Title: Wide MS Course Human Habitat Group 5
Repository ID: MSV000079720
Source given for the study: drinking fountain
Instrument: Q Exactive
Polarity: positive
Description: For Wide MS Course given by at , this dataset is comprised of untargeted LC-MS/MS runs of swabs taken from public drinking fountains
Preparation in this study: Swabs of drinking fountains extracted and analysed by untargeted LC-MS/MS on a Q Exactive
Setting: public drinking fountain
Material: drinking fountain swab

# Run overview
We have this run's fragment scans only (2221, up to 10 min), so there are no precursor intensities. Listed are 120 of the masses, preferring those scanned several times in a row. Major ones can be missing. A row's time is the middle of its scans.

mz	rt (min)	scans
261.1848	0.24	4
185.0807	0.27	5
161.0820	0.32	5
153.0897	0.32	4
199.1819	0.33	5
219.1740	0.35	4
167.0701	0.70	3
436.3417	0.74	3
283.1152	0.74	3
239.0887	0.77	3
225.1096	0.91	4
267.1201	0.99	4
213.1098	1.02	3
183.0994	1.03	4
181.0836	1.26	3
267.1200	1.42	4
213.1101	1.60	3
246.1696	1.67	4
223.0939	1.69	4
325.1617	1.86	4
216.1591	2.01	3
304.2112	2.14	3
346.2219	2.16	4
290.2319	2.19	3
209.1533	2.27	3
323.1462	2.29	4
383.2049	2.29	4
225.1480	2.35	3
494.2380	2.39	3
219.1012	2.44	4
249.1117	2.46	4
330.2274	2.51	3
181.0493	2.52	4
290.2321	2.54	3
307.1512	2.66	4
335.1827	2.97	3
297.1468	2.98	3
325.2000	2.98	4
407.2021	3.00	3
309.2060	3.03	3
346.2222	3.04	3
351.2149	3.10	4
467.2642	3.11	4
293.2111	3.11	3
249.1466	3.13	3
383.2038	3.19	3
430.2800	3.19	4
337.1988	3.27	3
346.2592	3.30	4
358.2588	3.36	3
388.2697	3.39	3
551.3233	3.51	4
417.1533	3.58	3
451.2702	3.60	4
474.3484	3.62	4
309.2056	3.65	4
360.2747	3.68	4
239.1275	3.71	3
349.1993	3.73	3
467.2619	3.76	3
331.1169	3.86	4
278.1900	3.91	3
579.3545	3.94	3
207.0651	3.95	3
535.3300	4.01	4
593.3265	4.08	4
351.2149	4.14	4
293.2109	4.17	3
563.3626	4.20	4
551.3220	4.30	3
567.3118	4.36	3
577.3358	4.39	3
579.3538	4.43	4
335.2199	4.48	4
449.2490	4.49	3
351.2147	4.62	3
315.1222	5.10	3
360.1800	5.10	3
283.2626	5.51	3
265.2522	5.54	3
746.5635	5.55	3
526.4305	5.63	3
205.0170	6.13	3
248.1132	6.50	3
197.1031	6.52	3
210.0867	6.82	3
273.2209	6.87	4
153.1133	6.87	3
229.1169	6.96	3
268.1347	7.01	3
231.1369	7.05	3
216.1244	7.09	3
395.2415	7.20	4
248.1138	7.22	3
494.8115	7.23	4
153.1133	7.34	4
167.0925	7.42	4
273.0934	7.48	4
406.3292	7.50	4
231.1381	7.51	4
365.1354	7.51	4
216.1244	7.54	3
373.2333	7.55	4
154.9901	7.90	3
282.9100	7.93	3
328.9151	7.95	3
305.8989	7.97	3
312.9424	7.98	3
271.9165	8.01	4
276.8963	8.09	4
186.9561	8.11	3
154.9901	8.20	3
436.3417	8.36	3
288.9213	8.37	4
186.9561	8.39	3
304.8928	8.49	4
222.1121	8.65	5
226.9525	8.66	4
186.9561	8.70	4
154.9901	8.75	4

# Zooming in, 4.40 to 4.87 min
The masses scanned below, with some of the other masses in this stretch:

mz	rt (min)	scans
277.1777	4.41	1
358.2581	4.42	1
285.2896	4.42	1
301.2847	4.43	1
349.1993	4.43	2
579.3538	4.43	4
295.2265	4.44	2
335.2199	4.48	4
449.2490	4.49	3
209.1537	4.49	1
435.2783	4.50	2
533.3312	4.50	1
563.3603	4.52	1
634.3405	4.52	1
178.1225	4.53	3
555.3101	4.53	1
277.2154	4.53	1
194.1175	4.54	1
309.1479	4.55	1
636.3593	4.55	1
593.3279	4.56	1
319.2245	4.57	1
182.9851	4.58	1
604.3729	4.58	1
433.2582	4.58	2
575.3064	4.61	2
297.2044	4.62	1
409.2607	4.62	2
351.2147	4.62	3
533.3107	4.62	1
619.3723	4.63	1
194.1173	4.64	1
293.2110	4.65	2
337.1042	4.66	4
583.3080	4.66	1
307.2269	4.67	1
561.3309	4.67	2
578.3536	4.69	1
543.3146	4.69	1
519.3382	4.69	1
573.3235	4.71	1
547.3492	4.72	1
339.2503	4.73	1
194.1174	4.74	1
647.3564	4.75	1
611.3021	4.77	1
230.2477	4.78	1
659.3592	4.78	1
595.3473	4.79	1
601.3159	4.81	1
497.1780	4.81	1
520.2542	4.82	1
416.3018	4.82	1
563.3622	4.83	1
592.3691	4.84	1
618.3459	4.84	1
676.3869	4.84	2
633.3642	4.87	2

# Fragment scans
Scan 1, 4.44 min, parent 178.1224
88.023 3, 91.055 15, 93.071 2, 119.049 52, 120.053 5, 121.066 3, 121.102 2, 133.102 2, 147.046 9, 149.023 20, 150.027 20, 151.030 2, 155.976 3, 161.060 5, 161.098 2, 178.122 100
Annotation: C11H16NO+; most likely C11H16NO as [M]+. No structure assigned.
Peak assignments:
- m/z 91.055 C7H7+ loss of C4H9NO
- m/z 119.049 C8H7O+ loss of C3H9N
- m/z 178.122 precursor

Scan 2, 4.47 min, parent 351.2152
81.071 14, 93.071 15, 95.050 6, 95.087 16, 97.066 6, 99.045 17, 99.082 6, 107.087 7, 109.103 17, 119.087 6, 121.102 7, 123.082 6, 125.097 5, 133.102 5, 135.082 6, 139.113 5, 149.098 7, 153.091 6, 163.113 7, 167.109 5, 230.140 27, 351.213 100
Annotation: By mass alone: 133.102 C10H13+, 97.066 C6H9O+.

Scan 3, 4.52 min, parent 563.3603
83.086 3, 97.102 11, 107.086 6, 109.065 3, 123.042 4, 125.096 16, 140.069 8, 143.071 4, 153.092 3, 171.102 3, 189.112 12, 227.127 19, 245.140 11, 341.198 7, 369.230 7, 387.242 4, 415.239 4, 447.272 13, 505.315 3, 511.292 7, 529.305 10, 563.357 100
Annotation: By mass alone: 171.102 C9H15O3+, 143.071 C7H11O3+, 109.065 C7H9O+, 107.086 C8H11+, 97.102 C7H13+, 83.086 C6H11+.

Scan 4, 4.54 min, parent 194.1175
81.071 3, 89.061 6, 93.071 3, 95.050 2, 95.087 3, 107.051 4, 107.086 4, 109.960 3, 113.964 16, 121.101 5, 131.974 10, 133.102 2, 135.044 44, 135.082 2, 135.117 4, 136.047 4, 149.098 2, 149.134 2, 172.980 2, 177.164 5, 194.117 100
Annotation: Ion formula C11H16NO2+; adduct and structure open. This scan alone may not settle the call.
Peak assignments:
- m/z 107.086 C8H11+ loss of C3H5NO2
- m/z 121.101 C9H13+ loss of C2H3NO2
- m/z 135.044 C8H7O2+ loss of C3H9N
- m/z 135.117 C10H15+ loss of CHNO2
- m/z 194.117 precursor

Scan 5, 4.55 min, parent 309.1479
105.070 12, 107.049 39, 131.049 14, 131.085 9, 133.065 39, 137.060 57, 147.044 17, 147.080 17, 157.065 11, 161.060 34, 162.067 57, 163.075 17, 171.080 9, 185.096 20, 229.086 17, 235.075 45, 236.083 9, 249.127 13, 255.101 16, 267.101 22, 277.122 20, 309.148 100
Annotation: Ion formula C20H21O3+; adduct and structure open.
Peak assignments:
- m/z 105.070 C8H9+
- m/z 107.049 C7H7O+
- m/z 131.049 C9H7O+ loss of C11H14O2
- m/z 131.085 C10H11+ loss of C10H10O3
- m/z 133.065 C9H9O+ loss of C11H12O2
- m/z 137.060 C8H9O2+ loss of C12H12O
- m/z 147.044 C9H7O2+ loss of C11H14O
- m/z 147.080 C10H11O+ loss of C10H10O2
- m/z 157.065 C11H9O+ loss of C9H12O2
- m/z 161.060 C10H9O2+ loss of C10H12O
- m/z 162.067 C10H10O2+•
- m/z 163.075 C10H11O2+ loss of C10H10O
- m/z 171.080 C12H11O+ loss of C8H10O2
- m/z 185.096 C13H13O+ loss of C7H8O2
- m/z 229.086 C14H13O3+ loss of C6H8
- m/z 235.075 C16H11O2+ loss of C4H10O
- m/z 236.083 C16H12O2+•
- m/z 249.127 C18H17O+ loss of C2H4O2
- m/z 255.101 C16H15O3+ loss of C4H6
- m/z 267.101 C17H15O3+ loss of C3H6
- m/z 277.122 C19H17O2+ loss of CH4O
- m/z 309.148 precursor

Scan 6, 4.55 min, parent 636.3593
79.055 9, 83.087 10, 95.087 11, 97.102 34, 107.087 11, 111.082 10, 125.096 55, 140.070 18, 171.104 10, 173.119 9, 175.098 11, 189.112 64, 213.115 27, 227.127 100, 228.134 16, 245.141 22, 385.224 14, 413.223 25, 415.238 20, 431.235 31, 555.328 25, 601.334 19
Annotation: Ion formula C30H54NO13+; adduct and structure open.
Peak assignments:
- m/z 79.055 C6H7+
- m/z 83.087 C6H11+
- m/z 97.102 C7H13+
- m/z 107.087 C8H11+
- m/z 171.104 C12H13N+•
- m/z 189.112 C9H17O4+
- m/z 213.115 C14H15NO+•
- m/z 227.127 C12H19O4+
- m/z 245.141 C15H19NO2+•
- m/z 385.224 C20H33O7+

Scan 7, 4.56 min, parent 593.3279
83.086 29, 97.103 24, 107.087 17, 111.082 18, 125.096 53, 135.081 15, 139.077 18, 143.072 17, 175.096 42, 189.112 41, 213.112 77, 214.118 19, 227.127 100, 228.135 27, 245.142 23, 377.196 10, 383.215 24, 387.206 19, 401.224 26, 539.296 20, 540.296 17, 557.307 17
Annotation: Mass differences fit 2 H2O to 557.307, 3 H2O to 539.296. By mass alone: 135.081 C9H11O+, 83.086 C6H11+.

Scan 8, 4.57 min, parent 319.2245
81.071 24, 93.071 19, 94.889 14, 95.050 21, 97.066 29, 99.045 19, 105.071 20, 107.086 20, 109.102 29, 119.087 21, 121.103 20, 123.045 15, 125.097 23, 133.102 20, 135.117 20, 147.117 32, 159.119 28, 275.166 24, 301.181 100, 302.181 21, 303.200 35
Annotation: By mass alone: 135.117 C10H15+, 109.102 C8H13+, 107.086 C8H11+, 81.071 C6H9+.

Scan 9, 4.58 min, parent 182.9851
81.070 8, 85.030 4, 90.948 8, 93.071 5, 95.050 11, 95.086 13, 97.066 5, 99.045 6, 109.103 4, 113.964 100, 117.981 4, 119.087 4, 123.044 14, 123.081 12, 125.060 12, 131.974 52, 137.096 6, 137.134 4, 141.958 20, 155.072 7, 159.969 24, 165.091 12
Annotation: Reads as iron adduct ion (FeC5H7N2O2+). This scan alone may not settle the call.

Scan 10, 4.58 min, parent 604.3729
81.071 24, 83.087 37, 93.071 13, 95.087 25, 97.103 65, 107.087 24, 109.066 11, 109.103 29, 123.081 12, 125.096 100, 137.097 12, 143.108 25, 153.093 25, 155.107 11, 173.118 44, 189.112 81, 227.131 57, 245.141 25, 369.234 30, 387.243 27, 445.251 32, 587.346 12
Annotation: By mass alone: 173.118 C9H17O3+, 155.107 C9H15O2+, 137.097 C9H13O+.

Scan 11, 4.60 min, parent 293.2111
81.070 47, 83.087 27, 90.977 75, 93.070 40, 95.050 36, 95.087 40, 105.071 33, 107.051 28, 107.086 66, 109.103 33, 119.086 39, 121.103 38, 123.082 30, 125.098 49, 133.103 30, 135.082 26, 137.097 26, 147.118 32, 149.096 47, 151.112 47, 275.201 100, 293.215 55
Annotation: Mass differences fit H2O to 275.201. By mass alone: 151.112 C10H15O+, 119.086 C9H11+, 107.086 C8H11+, 95.050 C6H7O+, 93.070 C7H9+, 81.070 C6H9+.

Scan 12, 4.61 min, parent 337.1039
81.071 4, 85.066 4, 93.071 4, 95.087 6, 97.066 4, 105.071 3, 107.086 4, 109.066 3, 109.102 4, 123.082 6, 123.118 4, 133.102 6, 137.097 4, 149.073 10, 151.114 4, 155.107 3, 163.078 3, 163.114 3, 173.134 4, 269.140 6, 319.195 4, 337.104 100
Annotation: Tentative composition C18H18NaO5+.

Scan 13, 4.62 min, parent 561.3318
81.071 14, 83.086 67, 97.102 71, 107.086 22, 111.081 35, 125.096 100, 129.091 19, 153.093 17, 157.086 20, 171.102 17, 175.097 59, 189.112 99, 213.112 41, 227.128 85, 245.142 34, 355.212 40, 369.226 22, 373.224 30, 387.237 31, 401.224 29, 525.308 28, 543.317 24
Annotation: By mass alone: 129.091 C7H13O2+, 111.081 C7H11O+, 107.086 C8H11+, 97.102 C7H13+, 83.086 C6H11+.

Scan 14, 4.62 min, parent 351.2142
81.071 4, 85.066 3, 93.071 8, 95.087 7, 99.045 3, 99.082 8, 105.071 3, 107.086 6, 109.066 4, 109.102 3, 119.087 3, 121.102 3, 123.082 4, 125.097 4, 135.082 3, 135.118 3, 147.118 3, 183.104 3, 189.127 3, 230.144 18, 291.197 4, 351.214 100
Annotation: By mass alone: 135.118 C10H15+, 107.086 C8H11+.

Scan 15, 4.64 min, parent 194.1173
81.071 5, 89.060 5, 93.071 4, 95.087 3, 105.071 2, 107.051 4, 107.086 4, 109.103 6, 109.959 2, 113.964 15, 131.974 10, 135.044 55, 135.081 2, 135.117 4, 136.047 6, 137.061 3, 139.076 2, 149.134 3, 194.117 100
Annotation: Ion formula C11H16NO2+; adduct and structure open. This scan alone may not settle the call.
Peak assignments:
- m/z 107.086 C8H11+ loss of C3H5NO2
- m/z 135.044 C8H7O2+ loss of C3H9N
- m/z 135.117 C10H15+ loss of CHNO2
- m/z 139.076 C8H11O2+ loss of C3H5N
- m/z 194.117 precursor

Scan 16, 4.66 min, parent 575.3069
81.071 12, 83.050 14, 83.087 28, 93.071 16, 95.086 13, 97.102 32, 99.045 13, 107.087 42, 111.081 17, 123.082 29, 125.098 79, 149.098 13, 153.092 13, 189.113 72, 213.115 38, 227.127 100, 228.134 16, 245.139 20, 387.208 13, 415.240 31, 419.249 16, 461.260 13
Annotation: Ion formula C28H47O12+; adduct and structure open. This scan alone may not settle the call.

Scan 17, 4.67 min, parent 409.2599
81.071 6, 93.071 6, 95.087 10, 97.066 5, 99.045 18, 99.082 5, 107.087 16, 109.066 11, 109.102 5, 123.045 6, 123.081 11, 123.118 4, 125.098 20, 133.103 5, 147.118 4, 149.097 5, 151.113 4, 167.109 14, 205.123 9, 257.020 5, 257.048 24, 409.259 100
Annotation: By mass alone: 149.097 C10H13O+, 147.118 C11H15+, 123.045 C7H7O2+.

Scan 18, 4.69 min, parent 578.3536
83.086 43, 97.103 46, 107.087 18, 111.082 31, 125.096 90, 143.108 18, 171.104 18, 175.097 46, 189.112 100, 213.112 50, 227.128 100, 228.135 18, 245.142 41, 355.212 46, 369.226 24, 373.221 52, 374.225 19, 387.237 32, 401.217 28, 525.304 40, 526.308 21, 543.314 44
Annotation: Ion formula C28H52NO11+; adduct and structure open. Class: Glycerolipids.
Peak assignments:
- m/z 83.086 C6H11+
- m/z 171.104 C12H13N+•
- m/z 175.097 C8H15O4+
- m/z 189.112 C9H17O4+
- m/z 213.112 C11H17O4+
- m/z 227.128 C12H19O4+
- m/z 245.142 C15H19NO2+•
- m/z 355.212 C19H31O6+
- m/z 373.221 C19H33O7+
- m/z 387.237 C20H35O7+ loss of C8H17NO4
- m/z 401.217 C20H33O8+ loss of C8H19NO3
- m/z 525.304 C28H45O9+ loss of 2 H2O + NH3

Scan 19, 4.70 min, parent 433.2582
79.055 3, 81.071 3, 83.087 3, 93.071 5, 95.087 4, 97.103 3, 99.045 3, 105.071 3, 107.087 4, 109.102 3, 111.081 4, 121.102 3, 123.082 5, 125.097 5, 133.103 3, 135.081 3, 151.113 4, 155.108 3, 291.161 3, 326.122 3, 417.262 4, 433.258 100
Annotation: Tentative composition C25H37O6+.
Peak assignments:
- m/z 79.055 C6H7+
- m/z 93.071 C7H9+
- m/z 95.087 C7H11+
- m/z 99.045 C5H7O2+
- m/z 105.071 C8H9+
- m/z 109.102 C8H13+
- m/z 111.081 C7H11O+
- m/z 121.102 C9H13+
- m/z 135.081 C9H11O+
- m/z 291.161 C17H23O4+ loss of C8H14O2
- m/z 433.258 precursor

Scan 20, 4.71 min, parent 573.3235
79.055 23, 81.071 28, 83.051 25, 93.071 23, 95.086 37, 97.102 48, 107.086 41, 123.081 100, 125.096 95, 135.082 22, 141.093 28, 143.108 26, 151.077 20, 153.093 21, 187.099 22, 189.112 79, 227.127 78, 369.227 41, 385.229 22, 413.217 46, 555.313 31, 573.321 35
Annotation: Mass differences fit H2O to 555.313. By mass alone: 107.086 C8H11+, 97.102 C7H13+, 95.086 C7H11+.

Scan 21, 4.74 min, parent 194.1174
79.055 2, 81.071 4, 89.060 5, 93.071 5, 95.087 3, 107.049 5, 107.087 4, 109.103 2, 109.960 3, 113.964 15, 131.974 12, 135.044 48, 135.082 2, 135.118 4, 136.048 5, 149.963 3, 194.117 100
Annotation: Ion formula C11H16NO2+; adduct and structure open. This scan alone may not settle the call.
Peak assignments:
- m/z 79.055 C6H7+ loss of C5H9NO2
- m/z 107.049 C7H7O+ loss of C4H9NO
- m/z 135.044 C8H7O2+ loss of C3H9N
- m/z 135.082 C9H11O+ loss of C2H5NO
- m/z 194.117 precursor

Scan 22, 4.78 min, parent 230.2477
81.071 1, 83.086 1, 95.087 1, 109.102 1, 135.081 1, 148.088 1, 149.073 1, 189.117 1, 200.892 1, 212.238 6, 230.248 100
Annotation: Ion formula C14H32NO+; adduct and structure open.
Peak assignments:
- m/z 81.071 C6H9+
- m/z 83.086 C6H11+
- m/z 95.087 C7H11+
- m/z 109.102 C8H13+
- m/z 212.238 C14H30N+ loss of H2O
- m/z 230.248 precursor

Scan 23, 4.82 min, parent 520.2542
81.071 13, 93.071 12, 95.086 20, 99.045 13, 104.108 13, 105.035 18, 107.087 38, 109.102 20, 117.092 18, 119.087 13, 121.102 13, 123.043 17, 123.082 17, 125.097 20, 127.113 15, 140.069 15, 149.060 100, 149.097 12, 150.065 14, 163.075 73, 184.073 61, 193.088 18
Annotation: By mass alone: 149.097 C10H13O+, 127.113 C8H15O+, 95.086 C7H11+.

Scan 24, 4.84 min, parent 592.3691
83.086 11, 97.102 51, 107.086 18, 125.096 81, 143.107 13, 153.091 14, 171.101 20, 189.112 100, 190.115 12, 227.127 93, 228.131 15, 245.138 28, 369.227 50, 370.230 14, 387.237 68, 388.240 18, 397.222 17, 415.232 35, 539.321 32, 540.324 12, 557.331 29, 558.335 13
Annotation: C29H54NO11+; most likely C29H50O11 as [M+NH4]+. No structure assigned.
Peak assignments:
- m/z 83.086 C6H11+
- m/z 97.102 C7H13+
- m/z 107.086 C8H11+
- m/z 143.107 C8H15O2+
- m/z 153.091 C9H13O2+
- m/z 171.101 C9H15O3+
- m/z 189.112 C9H17O4+
- m/z 227.127 C12H19O4+
- m/z 245.138 C12H21O5+
- m/z 369.227 C20H33O6+
- m/z 387.237 C20H35O7+
- m/z 415.232 C21H35O8+ loss of C8H19NO3
- m/z 539.321 C29H47O9+ loss of 2 H2O + NH3
- m/z 557.331 C29H49O10+ loss of H2O + NH3

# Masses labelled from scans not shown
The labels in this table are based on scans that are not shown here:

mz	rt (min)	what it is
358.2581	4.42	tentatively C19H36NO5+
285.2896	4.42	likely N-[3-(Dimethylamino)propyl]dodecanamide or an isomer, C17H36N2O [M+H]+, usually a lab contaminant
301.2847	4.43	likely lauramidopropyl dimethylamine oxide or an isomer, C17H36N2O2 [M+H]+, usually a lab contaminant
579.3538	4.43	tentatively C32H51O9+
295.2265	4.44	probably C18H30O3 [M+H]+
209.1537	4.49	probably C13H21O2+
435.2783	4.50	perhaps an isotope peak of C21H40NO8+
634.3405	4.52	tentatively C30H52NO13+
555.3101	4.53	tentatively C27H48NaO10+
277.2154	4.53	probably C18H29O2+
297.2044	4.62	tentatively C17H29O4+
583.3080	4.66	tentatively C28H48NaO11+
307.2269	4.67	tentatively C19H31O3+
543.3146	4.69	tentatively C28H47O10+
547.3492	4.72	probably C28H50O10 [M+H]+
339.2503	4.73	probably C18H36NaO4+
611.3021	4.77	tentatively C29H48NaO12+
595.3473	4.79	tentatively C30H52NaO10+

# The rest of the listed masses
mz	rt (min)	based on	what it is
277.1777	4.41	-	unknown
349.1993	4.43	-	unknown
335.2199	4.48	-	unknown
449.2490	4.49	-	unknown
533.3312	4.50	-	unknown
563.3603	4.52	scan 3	unknown
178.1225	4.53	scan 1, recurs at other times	probably C11H16NO [M]+ (perhaps background, or a peak's tail)
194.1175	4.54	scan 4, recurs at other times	probably C11H16NO2+ (perhaps background, or a peak's tail)
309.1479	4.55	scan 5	C20H21O3+
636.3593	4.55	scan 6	C30H54NO13+
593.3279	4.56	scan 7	unknown
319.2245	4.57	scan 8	unknown
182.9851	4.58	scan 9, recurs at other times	probably an iron adduct ion (perhaps background, or a peak's tail)
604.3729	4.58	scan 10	unknown
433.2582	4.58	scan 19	tentatively C25H37O6+
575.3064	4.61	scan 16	probably C28H47O12+
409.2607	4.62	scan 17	unknown
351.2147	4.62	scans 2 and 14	unknown
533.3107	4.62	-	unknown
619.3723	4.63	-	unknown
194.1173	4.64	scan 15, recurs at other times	probably C11H16NO2+ (perhaps background, or a peak's tail)
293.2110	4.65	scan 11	unknown
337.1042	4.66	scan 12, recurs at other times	tentatively C18H18NaO5+ (perhaps background, or a peak's tail)
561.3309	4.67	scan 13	unknown
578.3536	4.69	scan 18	C28H52NO11+
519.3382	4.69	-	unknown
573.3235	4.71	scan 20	unknown
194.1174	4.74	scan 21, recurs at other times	probably C11H16NO2+ (perhaps background, or a peak's tail)
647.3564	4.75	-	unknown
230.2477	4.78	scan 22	C14H32NO+
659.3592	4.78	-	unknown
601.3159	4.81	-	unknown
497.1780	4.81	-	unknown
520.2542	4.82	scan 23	unknown
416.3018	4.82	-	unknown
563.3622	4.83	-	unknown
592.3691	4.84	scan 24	probably C29H50O11 [M+NH4]+
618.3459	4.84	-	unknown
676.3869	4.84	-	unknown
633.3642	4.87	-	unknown